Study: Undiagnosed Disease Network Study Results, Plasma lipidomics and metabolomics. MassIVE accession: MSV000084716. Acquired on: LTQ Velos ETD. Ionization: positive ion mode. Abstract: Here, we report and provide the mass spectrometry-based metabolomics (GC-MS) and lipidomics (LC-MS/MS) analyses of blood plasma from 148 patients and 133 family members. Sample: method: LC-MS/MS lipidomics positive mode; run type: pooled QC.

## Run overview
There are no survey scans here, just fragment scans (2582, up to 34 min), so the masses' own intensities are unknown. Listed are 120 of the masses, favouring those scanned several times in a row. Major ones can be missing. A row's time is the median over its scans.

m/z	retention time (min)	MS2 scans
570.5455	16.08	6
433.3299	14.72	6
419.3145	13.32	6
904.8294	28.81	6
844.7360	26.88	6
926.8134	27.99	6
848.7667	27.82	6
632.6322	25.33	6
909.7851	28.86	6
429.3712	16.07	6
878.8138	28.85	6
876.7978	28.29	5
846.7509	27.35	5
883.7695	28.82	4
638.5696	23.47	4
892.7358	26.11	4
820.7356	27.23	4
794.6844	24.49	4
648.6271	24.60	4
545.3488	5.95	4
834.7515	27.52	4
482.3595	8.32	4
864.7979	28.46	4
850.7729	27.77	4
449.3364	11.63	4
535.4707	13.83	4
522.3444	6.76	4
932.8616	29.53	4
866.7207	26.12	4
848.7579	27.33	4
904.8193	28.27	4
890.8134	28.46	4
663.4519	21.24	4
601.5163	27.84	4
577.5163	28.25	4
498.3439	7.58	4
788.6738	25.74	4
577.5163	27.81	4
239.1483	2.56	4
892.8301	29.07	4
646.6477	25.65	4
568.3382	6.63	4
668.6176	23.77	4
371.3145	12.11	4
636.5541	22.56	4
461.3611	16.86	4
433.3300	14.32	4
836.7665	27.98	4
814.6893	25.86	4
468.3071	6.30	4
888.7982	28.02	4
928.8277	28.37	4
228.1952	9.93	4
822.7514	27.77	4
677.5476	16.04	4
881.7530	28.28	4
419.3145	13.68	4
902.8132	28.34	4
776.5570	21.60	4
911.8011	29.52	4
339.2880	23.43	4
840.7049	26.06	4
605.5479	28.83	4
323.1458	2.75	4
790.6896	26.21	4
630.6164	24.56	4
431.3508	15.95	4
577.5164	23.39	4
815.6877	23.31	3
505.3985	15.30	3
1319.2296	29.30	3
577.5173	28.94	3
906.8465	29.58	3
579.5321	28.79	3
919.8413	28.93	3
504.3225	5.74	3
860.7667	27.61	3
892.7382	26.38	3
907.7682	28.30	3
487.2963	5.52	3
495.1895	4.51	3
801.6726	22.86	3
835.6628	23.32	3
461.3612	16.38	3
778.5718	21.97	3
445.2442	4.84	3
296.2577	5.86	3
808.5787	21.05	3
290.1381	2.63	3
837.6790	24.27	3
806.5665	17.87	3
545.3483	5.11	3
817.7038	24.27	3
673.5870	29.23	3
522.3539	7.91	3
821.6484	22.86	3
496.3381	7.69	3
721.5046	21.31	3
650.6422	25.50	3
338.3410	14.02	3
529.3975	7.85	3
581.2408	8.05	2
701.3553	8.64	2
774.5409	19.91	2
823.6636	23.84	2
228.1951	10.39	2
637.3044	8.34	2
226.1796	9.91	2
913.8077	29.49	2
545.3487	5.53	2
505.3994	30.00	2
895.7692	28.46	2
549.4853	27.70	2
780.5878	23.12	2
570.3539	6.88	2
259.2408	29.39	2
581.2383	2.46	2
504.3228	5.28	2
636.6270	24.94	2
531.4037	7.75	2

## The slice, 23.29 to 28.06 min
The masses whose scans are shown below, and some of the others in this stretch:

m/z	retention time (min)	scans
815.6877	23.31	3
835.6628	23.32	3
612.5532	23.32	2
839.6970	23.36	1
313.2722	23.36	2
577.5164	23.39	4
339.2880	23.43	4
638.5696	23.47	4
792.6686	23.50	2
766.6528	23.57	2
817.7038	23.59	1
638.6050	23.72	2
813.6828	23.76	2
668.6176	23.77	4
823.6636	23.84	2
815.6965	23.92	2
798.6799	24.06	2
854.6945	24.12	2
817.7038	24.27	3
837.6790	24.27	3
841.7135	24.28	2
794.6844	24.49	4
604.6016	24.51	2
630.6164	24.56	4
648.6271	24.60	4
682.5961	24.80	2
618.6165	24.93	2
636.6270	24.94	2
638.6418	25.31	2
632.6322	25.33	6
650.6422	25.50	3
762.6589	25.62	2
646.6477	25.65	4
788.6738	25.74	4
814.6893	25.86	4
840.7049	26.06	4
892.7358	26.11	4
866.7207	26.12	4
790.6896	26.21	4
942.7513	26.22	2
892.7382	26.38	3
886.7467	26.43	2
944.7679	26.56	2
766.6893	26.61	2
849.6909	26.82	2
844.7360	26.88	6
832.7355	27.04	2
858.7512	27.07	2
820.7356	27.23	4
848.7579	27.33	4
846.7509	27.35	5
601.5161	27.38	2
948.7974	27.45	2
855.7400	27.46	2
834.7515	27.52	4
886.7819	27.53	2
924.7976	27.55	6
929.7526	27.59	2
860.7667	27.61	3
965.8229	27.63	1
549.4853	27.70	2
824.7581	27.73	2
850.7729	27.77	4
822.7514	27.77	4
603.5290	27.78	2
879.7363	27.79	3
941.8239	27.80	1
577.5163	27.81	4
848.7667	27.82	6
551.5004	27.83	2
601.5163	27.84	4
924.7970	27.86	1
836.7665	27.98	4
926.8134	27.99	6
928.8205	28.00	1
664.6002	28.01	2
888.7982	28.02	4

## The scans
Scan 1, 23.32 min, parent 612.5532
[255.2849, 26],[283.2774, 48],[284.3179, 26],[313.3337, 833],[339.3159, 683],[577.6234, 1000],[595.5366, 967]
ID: Ion formula probably C37H74NO5+. This scan alone may not settle the call.

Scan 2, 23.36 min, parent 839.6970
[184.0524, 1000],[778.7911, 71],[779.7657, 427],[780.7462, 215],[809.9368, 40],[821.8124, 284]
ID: C49H96N2O6P+; most likely C49H95N2O6P as [M+H]+. No structure assigned. Class: Sphingolipids. This scan alone may not settle the call.

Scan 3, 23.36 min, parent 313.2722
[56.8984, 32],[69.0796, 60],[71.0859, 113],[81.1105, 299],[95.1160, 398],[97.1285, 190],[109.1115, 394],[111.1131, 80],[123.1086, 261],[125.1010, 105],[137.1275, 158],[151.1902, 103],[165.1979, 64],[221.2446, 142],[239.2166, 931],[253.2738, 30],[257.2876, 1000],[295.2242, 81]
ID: Ion formula C19H37O3+; adduct and structure open. This scan alone may not settle the call. Some main peaks are unassigned, so the spectrum may be mixed.

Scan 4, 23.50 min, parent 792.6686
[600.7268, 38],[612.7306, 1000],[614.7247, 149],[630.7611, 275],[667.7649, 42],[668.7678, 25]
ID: Ion formula C48H90NO7+; adduct and structure open. This scan alone may not settle the call. Some main peaks are unassigned, so the spectrum may be mixed.

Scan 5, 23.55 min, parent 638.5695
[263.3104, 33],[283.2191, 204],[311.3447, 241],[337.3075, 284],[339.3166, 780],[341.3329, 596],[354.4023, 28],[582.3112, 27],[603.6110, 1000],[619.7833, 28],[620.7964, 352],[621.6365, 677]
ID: Ion formula probably C39H76NO5+. This scan alone may not settle the call. Some main peaks are unassigned, so the spectrum may be mixed.

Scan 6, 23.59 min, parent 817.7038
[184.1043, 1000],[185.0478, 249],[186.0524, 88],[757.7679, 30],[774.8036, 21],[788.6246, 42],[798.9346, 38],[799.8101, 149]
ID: Ion formula probably C47H96N2O6P+. What was isolated is the M+2 isotope of that ion.

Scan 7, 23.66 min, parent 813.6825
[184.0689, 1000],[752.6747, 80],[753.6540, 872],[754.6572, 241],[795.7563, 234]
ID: Ion formula probably C47H94N2O6P+.

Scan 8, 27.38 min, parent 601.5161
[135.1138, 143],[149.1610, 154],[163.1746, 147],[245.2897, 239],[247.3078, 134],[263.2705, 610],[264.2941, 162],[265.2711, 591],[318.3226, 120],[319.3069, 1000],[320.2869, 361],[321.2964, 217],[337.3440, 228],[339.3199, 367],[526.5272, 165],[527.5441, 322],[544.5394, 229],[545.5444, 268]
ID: Ion formula probably C39H69O4+. This scan alone may not settle the call.

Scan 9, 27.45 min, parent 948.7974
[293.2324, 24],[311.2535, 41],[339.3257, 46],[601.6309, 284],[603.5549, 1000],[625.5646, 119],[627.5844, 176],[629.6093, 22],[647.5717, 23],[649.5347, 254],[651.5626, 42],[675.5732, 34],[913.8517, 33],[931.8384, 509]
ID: Ion formula probably C61H106NO6+.
Peaks:
- 339.3257 = C22H43O2+
- 603.5549 = C36H75O6+
- 627.5844 = C46H75+

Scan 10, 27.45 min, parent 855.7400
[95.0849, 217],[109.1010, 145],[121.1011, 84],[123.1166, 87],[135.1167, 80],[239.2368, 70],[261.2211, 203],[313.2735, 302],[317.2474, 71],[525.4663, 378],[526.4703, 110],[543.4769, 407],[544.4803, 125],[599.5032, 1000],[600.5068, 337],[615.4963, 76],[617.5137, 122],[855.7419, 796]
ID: C55H99O6+; most likely C55H98O6 as [M+H]+. No structure assigned.
Peaks:
- 95.0849 = C7H11+
- 109.1010 = C8H13+
- 121.1011 = C9H13+
- 123.1166 = C9H15+
- 135.1167 = C10H15+
- 239.2368 = C16H31O+
- 261.2211 = C18H29O+
- 313.2735 = C19H37O3+
- 317.2474 = C21H33O2+
- 525.4663 = C36H61O2+
- 543.4769 = C36H63O3+
- 599.5032 = C39H67O4+
- 615.4963 = C39H67O5+
- 617.5137 = C39H69O5+
- 855.7419 = C55H99O6+ precursor

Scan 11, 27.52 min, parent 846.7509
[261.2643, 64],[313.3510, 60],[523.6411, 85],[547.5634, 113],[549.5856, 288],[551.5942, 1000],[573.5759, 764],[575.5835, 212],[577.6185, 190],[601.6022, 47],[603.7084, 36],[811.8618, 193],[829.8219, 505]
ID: Ion formula C53H100NO6+; adduct and structure open. This scan alone may not settle the call.

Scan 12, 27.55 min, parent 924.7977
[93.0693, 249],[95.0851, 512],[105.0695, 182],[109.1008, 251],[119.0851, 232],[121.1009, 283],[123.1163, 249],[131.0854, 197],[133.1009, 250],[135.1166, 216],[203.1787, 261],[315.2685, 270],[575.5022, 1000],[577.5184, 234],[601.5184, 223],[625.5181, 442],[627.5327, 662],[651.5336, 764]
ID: Lipid: TG 56:6 (C59H102O6, [M+NH4]+).
Peaks:
- 93.0693 = C7H9+
- 95.0851 = C7H11+
- 105.0695 = C8H9+
- 109.1008 = C8H13+
- 119.0851 = C9H11+
- 121.1009 = C9H13+
- 123.1163 = C9H15+
- 131.0854 = C10H11+
- 133.1009 = C10H13+
- 135.1166 = C10H15+
- 203.1787 = C15H23+
- 315.2685 = C22H35O+
- 575.5022 = C37H67O4+
- 577.5184 = C37H69O4+
- 601.5184 = C39H69O4+
- 625.5181 = C41H69O4+
- 627.5327 = C41H71O4+
- 651.5336 = C43H71O4+

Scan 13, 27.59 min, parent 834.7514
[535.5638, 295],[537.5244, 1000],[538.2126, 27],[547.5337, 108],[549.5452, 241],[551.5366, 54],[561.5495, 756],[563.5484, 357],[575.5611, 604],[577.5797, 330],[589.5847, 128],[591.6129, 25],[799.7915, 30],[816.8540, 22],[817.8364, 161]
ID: Ion formula C52H100NO6+; adduct and structure open. Class: Glycerolipids. This scan alone may not settle the call.
Peaks:
- 537.5244 = C35H69O3+
- 551.5366 = C36H71O3+

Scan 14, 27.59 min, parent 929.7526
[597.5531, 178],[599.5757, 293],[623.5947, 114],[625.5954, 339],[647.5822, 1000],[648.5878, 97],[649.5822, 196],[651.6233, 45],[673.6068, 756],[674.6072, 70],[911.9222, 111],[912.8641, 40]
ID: Elutes with scan 12, and together they fit one molecule, C59H102O6, as [M+NH4]+ there and [M+Na]+ here. That would make the ion C59H102NaO6+.

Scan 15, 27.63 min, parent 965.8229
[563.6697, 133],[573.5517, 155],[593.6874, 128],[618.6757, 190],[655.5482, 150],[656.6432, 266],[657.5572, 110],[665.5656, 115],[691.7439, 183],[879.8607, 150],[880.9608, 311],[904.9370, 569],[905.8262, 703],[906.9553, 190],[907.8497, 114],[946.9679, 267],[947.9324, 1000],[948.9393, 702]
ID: Ion formula probably C61H109N2O6+. Another ion of the same compound would help confirm this.

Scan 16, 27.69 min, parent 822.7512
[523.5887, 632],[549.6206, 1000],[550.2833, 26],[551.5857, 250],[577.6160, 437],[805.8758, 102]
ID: Ion formula probably C51H100NO6+. This scan alone may not settle the call.

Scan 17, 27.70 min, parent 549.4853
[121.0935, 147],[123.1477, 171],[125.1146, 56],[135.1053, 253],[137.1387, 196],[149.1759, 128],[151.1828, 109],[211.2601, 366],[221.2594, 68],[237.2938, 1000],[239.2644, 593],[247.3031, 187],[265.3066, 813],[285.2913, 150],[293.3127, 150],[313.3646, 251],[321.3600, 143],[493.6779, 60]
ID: Ion formula C35H65O4+; adduct and structure open. This scan alone may not settle the call.

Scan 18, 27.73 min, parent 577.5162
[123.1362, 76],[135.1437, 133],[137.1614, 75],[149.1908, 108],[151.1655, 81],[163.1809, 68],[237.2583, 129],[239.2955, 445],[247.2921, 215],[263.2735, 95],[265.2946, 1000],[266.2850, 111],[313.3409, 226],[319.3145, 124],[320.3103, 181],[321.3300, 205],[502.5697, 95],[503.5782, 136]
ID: Ion formula C37H69O4+; adduct and structure open. This scan alone may not settle the call.

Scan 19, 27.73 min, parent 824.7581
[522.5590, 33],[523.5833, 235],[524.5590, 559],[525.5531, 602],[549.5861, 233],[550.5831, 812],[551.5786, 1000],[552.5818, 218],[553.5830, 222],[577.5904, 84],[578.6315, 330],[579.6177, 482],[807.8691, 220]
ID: Ion formula probably C51H100NO6+. What was isolated is the M+2 isotope of that ion.

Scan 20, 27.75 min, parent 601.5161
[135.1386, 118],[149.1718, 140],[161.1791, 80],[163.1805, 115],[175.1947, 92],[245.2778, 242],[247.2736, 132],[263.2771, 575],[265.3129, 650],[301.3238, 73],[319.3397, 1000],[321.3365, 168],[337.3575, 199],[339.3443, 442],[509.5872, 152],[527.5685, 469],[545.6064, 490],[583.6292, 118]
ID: Ion formula probably C39H69O4+. This scan alone may not settle the call.

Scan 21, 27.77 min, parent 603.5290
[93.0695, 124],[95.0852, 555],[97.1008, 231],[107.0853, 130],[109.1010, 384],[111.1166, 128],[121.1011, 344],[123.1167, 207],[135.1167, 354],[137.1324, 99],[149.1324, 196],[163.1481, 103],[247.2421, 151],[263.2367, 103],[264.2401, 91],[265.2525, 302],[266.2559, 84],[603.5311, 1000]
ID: C39H71O4+; most likely C39H72O5 as [M+H-H2O]+. No structure assigned. Class: Glycerolipids.
Peaks:
- 93.0695 = C7H9+
- 95.0852 = C7H11+
- 97.1008 = C7H13+
- 107.0853 = C8H11+
- 109.1010 = C8H13+
- 111.1166 = C8H15+
- 121.1011 = C9H13+
- 123.1167 = C9H15+
- 135.1167 = C10H15+
- 137.1324 = C10H17+
- 149.1324 = C11H17+
- 163.1481 = C12H19+
- 247.2421 = C18H31+
- 263.2367 = C18H31O+
- 265.2525 = C18H33O+
- 603.5311 = C39H71O4+ precursor

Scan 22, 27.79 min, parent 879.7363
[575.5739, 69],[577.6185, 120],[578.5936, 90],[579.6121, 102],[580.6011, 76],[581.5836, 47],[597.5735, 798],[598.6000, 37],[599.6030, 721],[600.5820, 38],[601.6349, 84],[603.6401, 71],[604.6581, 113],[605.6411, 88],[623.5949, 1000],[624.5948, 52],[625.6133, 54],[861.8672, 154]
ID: Ion formula C55H100NaO6+; adduct and structure open. This scan alone may not settle the call.

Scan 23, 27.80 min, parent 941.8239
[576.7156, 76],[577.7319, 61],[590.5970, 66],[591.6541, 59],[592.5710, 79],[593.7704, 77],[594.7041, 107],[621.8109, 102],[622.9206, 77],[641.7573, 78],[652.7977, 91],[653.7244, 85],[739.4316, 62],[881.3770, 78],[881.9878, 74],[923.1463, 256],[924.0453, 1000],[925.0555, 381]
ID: Ion formula probably C59H109N2O6+. Another ion of the same compound would help confirm this.

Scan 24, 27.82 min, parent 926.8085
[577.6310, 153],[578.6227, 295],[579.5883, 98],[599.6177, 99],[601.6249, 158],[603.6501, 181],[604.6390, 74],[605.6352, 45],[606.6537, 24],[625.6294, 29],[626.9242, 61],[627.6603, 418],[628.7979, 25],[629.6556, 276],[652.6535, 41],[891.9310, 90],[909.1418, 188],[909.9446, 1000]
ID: Ion formula probably C59H106NO6+. What was isolated is the M+2 isotope of that ion.

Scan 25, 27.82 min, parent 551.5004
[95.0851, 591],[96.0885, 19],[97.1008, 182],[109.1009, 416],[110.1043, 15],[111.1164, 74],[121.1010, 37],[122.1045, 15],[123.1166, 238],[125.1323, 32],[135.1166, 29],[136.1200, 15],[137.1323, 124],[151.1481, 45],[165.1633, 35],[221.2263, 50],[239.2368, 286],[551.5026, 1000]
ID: Ion formula C35H67O4+; adduct and structure open. Class: Glycerolipids.
Peaks:
- 95.0851 = C7H11+
- 97.1008 = C7H13+
- 109.1009 = C8H13+
- 111.1164 = C8H15+
- 121.1010 = C9H13+
- 123.1166 = C9H15+
- 125.1323 = C9H17+
- 135.1166 = C10H15+
- 137.1323 = C10H17+
- 151.1481 = C11H19+
- 165.1633 = C12H21+
- 221.2263 = C16H29+
- 239.2368 = C16H31O+
- 551.5026 = C35H67O4+ precursor

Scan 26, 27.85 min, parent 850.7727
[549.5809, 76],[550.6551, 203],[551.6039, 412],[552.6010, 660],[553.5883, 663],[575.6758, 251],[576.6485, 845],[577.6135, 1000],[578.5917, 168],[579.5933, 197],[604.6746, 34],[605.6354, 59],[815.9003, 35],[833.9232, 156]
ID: Ion formula probably C53H102NO6+. What was isolated is the M+2 isotope of that ion.

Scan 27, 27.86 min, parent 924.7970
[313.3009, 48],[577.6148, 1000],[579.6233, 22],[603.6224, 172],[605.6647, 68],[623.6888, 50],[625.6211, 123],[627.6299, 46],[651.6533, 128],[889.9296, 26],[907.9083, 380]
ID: Ion formula probably C59H106NO6+. Class: Glycerolipids.

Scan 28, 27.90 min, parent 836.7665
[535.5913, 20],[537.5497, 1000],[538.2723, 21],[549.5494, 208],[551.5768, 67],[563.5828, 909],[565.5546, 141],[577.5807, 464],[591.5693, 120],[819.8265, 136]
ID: Ion formula probably C52H102NO6+. This scan alone may not settle the call.

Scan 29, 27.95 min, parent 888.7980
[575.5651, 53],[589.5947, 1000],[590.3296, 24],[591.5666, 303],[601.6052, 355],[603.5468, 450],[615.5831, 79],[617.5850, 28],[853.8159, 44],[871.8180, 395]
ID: Ion formula probably C56H106NO6+. This scan alone may not settle the call.

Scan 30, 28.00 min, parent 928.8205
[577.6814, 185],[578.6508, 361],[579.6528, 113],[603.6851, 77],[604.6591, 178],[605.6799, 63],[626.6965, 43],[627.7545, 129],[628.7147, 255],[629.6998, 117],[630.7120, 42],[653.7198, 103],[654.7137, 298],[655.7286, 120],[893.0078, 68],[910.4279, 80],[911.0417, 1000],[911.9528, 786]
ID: Ion formula probably C59H108NO6+. What was isolated is the M+2 isotope of that ion.

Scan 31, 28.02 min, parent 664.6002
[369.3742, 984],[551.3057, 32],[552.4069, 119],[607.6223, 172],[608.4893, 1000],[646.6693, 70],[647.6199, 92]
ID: Ion formula probably C45H78NO2+. This scan alone may not settle the call. Some main peaks are unassigned, so the spectrum may be mixed.

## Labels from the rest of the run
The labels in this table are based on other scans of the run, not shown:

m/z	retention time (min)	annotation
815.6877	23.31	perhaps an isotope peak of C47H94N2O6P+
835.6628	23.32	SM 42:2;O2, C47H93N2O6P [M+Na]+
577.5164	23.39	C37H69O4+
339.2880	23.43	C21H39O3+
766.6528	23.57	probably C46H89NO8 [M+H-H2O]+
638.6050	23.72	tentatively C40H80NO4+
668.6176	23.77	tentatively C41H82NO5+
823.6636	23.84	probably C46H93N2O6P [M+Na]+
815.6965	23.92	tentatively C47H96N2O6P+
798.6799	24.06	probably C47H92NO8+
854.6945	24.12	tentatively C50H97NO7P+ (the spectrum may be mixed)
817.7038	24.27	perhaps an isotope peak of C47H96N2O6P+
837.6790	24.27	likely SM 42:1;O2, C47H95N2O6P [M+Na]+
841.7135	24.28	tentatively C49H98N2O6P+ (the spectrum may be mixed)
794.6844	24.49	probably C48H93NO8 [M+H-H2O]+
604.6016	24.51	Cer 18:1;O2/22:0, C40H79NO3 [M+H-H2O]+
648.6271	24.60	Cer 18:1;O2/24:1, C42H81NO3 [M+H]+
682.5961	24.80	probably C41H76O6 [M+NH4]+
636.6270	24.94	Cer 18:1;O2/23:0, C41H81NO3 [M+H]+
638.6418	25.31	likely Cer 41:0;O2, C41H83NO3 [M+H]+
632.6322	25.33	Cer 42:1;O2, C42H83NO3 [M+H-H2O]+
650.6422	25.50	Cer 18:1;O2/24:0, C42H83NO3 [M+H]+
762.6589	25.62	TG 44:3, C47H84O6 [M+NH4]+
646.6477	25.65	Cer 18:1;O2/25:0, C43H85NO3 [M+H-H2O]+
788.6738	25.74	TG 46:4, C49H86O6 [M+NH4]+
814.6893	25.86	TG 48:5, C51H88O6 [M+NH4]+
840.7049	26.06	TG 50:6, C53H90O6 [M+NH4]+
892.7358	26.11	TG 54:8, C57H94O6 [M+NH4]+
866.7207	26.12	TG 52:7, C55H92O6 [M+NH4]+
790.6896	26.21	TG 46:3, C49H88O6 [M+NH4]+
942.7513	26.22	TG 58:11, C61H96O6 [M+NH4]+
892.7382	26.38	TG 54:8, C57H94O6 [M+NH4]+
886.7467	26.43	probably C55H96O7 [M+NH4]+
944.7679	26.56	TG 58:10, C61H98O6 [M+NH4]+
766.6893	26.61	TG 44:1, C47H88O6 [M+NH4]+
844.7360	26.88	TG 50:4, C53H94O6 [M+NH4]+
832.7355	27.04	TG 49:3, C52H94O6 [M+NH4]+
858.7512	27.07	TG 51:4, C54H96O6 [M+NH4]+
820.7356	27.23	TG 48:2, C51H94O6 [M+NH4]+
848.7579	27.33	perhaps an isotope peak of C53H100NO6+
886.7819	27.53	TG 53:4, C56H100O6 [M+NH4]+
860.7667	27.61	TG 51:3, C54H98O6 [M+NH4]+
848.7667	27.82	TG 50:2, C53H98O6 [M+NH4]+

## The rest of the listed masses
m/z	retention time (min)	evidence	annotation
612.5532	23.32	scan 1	tentatively C37H74NO5+
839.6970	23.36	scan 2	probably C49H95N2O6P [M+H]+
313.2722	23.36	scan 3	probably C19H37O3+ (the spectrum may be mixed)
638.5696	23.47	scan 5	tentatively C39H76NO5+ (the spectrum may be mixed)
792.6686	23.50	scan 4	probably C48H90NO7+ (the spectrum may be mixed)
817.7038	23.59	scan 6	perhaps an isotope peak of C47H96N2O6P+
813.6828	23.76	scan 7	tentatively C47H94N2O6P+
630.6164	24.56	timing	probably [M+H-H2O]+ of the molecule that gives 648.6271 (Cer 18:1;O2/24:1)
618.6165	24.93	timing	probably [M+H-H2O]+ of the molecule that gives 636.6270 (Cer 18:1;O2/23:0)
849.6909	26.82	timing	probably [M+Na]+ of the molecule that gives 844.7360 (TG 50:4)
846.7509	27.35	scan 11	probably C53H100NO6+
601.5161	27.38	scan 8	tentatively C39H69O4+
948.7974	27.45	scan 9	tentatively C61H106NO6+
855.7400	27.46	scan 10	probably C55H98O6 [M+H]+
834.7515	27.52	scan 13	probably C52H100NO6+
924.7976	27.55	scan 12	TG 56:6, C59H102O6 [M+NH4]+
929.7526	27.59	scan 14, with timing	probably [M+Na]+ of the molecule that gives 924.7976 (TG 56:6)
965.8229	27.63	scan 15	tentatively C61H109N2O6+
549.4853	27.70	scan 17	probably C35H65O4+
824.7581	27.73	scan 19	perhaps an isotope peak of C51H100NO6+
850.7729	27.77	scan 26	perhaps an isotope peak of C53H102NO6+
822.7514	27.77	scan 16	tentatively C51H100NO6+
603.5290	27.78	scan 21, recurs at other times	probably C39H72O5 [M+H-H2O]+ (perhaps background, or a peak's tail)
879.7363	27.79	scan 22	probably C55H100NaO6+
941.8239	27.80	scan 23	tentatively C59H109N2O6+
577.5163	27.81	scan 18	probably C37H69O4+
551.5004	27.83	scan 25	C35H67O4+
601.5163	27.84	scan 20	tentatively C39H69O4+
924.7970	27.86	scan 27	tentatively C59H106NO6+
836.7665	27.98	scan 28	tentatively C52H102NO6+
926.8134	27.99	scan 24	perhaps an isotope peak of C59H106NO6+
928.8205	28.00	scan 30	perhaps an isotope peak of C59H108NO6+
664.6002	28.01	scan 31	tentatively C45H78NO2+ (the spectrum may be mixed)
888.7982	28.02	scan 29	tentatively C56H106NO6+

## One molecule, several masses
- At 24.60 min, 2 masses probably come from one molecule, Cer 18:1;O2/24:1 (C42H81NO3): 648.6271 [M+H]+ and 630.6164 [M+H-H2O]+.
- At 24.94 min, 2 masses probably come from one molecule, Cer 18:1;O2/23:0 (C41H81NO3): 636.6270 [M+H]+ and 618.6165 [M+H-H2O]+.
- At 26.88 min, 2 masses probably come from one molecule, TG 50:4 (C53H94O6): 844.7360 [M+NH4]+ and 849.6909 [M+Na]+.
- At 27.55 min, 2 masses probably come from one molecule, TG 56:6 (C59H102O6): 924.7976 [M+NH4]+ and 929.7526 [M+Na]+.